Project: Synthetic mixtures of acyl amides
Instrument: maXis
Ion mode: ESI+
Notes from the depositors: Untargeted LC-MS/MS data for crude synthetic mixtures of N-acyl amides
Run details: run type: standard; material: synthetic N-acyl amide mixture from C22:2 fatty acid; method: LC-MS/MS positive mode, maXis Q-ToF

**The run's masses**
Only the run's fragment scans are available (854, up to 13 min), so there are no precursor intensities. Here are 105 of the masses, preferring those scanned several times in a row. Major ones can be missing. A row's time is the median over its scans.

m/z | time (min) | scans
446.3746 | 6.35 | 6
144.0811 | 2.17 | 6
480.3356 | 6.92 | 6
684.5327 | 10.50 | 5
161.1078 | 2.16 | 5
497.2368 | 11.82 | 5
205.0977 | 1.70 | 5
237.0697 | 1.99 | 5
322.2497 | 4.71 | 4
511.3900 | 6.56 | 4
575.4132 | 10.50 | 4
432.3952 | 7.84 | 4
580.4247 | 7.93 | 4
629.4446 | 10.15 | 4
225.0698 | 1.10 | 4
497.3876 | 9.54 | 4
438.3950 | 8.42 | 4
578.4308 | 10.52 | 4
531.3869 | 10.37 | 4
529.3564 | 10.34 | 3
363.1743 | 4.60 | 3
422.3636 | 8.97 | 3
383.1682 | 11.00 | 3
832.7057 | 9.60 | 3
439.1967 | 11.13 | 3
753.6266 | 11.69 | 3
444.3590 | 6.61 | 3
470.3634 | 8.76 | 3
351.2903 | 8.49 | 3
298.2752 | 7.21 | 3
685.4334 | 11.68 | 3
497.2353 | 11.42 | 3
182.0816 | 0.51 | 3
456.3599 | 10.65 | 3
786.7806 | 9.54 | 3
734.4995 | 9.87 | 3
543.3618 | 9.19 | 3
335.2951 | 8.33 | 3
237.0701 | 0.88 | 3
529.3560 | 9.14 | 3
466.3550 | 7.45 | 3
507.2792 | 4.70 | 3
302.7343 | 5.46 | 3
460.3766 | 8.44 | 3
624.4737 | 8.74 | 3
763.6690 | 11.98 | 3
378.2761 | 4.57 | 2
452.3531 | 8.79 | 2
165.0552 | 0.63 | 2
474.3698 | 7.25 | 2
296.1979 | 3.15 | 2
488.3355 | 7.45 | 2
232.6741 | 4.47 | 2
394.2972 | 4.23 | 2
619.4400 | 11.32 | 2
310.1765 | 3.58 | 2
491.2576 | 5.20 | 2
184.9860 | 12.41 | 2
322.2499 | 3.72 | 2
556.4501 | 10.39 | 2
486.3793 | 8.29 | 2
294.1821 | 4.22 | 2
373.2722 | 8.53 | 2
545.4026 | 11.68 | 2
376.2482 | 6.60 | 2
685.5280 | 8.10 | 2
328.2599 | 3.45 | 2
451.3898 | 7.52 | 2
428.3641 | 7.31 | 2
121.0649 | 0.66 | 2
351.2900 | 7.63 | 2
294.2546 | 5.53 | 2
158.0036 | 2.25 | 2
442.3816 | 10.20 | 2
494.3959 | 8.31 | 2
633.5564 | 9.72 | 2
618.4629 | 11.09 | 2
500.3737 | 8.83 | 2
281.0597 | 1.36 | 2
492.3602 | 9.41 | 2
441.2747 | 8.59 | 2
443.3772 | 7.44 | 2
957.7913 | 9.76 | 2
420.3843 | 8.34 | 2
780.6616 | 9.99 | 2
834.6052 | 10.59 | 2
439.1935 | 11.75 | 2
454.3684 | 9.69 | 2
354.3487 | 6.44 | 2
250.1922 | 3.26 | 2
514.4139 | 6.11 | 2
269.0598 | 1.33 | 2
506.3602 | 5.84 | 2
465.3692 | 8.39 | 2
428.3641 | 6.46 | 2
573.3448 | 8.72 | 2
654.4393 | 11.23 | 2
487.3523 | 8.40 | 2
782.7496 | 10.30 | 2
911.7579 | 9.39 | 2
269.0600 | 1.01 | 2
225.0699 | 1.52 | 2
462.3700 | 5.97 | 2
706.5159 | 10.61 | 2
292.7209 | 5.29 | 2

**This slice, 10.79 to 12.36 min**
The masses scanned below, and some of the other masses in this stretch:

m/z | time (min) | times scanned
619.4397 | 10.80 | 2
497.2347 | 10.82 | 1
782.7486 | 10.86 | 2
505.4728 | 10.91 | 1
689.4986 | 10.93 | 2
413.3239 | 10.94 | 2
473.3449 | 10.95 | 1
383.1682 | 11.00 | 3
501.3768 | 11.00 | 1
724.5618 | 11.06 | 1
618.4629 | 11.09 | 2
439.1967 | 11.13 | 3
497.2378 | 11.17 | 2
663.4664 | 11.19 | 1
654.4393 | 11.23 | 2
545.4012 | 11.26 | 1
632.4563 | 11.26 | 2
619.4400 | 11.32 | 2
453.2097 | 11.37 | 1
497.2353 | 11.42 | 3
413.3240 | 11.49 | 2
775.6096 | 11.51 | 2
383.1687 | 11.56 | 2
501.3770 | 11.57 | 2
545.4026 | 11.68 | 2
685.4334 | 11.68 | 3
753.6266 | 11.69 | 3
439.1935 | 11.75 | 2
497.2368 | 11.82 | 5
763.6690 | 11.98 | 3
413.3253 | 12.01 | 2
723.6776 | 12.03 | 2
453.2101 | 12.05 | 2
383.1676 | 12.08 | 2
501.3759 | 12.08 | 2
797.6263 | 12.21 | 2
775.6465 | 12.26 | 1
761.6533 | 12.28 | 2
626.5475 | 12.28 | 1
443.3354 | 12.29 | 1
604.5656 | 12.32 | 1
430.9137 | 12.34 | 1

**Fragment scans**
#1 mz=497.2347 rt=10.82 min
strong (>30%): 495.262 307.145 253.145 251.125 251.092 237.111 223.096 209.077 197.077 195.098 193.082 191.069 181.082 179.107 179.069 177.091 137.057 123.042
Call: Best ion formula, uncertain: C23H38NaO10+. This scan alone may not settle the call. Confidence 0.67.

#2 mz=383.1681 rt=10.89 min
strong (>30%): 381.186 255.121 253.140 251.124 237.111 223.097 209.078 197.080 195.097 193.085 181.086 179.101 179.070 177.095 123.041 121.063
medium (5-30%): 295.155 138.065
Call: C17H28NaO8+; most likely C17H28O8 as [M+Na]+. No structure assigned. This scan alone may not settle the call. Confidence 0.83.

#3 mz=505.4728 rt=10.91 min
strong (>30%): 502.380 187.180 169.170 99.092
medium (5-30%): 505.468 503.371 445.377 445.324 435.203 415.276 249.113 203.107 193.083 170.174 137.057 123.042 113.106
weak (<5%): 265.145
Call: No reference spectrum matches. No confident formula. By mass alone: 169.170 C10H21N2+, 99.092 C5H11N2+.

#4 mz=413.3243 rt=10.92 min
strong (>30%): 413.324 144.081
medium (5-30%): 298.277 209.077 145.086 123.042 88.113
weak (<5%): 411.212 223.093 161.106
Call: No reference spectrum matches. No confident formula. By mass alone: 88.113 C5H14N+.

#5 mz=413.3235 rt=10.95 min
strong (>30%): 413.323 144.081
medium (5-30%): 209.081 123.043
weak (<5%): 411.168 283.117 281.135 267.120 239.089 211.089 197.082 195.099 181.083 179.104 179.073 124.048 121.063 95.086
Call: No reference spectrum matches. No confident formula. By mass alone: 95.086 C7H11+.

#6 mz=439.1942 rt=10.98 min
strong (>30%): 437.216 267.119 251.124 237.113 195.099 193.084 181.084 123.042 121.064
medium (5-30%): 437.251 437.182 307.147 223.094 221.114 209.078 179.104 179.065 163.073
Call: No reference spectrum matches. No confident formula.

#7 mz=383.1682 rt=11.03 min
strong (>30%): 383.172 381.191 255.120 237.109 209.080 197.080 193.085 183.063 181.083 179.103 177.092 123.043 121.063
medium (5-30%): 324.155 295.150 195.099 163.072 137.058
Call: C17H28NaO8+; most likely C17H28O8 as [M+Na]+. No structure assigned. Confidence 0.85.

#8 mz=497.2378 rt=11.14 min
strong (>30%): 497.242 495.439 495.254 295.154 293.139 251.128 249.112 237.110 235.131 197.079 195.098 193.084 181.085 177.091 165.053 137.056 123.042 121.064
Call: Best ion formula, uncertain: C23H38NaO10+. This scan alone may not settle the call. Confidence 0.71.

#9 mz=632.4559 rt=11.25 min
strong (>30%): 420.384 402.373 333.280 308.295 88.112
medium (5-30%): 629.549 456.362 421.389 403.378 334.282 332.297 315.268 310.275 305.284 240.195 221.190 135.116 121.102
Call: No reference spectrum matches. No confident formula. By mass alone: 135.116 C10H15+, 121.102 C9H13+, 88.112 C5H14N+.

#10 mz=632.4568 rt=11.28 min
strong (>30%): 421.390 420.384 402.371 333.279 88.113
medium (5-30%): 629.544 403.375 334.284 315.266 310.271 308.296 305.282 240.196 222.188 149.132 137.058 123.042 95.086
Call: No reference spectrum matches. No confident formula. By mass alone: 149.132 C11H17+, 95.086 C7H11+, 88.113 C5H14N+.

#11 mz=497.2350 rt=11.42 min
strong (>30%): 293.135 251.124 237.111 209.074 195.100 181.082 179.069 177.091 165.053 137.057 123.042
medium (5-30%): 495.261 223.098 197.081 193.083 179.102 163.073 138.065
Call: Best ion formula, uncertain: C23H38NaO10+. Confidence 0.67.

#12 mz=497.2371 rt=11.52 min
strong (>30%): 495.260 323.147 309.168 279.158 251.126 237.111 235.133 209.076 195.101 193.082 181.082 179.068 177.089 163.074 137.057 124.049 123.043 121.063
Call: C23H38NaO10+; most likely C23H38O10 as [M+Na]+. No structure assigned. Confidence 0.88.

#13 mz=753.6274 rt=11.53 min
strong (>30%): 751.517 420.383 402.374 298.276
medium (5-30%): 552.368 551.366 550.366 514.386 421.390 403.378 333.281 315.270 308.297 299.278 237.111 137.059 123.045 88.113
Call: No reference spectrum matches. No confident formula. By mass alone: 123.045 C7H7O2+, 88.113 C5H14N+.

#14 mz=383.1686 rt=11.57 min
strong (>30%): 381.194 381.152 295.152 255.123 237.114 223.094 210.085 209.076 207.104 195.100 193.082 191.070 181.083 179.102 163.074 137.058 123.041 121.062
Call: C17H28NaO8+; most likely C17H28O8 as [M+Na]+. No structure assigned.

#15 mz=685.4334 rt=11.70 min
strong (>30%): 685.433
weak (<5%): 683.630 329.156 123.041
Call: Best ion formula, uncertain: C42H63NaO4P+. Another ion of the same compound would help confirm this.

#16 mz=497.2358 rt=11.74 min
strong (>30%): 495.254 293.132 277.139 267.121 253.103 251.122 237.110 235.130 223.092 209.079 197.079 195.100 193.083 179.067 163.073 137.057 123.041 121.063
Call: Best ion formula, uncertain: C23H38NaO10+. Confidence 0.67.

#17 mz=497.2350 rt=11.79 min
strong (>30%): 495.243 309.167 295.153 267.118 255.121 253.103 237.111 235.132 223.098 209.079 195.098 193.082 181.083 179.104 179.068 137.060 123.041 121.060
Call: C23H38NaO10+; most likely C23H38O10 as [M+Na]+. No structure assigned. This scan alone may not settle the call. Confidence 0.82.

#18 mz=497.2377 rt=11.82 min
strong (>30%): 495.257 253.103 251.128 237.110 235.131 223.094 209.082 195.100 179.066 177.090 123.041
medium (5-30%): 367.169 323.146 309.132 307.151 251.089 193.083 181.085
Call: C23H38NaO10+; most likely C23H38O10 as [M+Na]+. No structure assigned. This scan alone may not settle the call. Confidence 0.83.

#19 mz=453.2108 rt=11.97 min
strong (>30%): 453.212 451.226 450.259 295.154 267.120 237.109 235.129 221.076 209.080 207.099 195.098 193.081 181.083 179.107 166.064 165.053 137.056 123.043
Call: Best ion formula, uncertain: C21H34NaO9+. This scan alone may not settle the call.

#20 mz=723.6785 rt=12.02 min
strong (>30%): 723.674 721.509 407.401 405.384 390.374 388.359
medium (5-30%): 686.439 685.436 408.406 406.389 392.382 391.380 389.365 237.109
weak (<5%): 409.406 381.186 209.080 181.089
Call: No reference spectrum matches. Formula candidates: C48H87N2O2+, score 0.21.

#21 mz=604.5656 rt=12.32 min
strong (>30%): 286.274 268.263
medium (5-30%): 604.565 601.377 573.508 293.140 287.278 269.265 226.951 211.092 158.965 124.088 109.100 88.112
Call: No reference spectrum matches. Formula candidates: C39H74NO3+, score 0.34. By mass alone: 88.112 C5H14N+.

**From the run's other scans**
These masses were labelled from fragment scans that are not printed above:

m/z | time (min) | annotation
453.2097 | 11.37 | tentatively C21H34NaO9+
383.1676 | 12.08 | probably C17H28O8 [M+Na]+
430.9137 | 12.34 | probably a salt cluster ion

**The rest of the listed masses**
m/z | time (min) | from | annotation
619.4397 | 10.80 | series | likely a PEG-type polymer or detergent, in a series 44.026 Da apart in neutral mass
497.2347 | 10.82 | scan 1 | tentatively C23H38NaO10+
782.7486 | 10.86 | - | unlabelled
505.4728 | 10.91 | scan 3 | unlabelled
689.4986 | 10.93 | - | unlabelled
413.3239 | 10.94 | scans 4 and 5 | unlabelled
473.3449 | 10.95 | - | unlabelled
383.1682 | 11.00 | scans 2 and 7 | probably C17H28O8 [M+Na]+
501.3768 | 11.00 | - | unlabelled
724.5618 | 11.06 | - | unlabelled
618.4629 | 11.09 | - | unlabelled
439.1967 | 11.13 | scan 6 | unlabelled
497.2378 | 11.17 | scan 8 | tentatively C23H38NaO10+
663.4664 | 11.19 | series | likely a PEG-type polymer or detergent, in a series 44.026 Da apart in neutral mass
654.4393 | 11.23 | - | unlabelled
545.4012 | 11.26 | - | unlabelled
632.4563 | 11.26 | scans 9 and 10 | unlabelled
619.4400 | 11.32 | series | likely a PEG-type polymer or detergent, in a series 44.026 Da apart in neutral mass
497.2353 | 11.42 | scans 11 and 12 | probably C23H38O10 [M+Na]+
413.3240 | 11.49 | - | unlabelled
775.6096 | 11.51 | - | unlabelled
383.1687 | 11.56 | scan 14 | probably C17H28O8 [M+Na]+
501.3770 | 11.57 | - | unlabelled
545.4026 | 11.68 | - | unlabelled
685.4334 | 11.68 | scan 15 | tentatively C42H63NaO4P+
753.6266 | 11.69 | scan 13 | unlabelled
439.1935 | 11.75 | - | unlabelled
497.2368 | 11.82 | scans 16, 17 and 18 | probably C23H38O10 [M+Na]+
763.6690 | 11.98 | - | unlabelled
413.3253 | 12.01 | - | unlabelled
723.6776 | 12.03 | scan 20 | unlabelled
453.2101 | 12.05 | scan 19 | tentatively C21H34NaO9+
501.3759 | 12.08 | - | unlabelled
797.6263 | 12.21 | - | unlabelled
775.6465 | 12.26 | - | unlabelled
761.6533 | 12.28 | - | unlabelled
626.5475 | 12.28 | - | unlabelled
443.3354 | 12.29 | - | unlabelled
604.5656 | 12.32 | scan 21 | unlabelled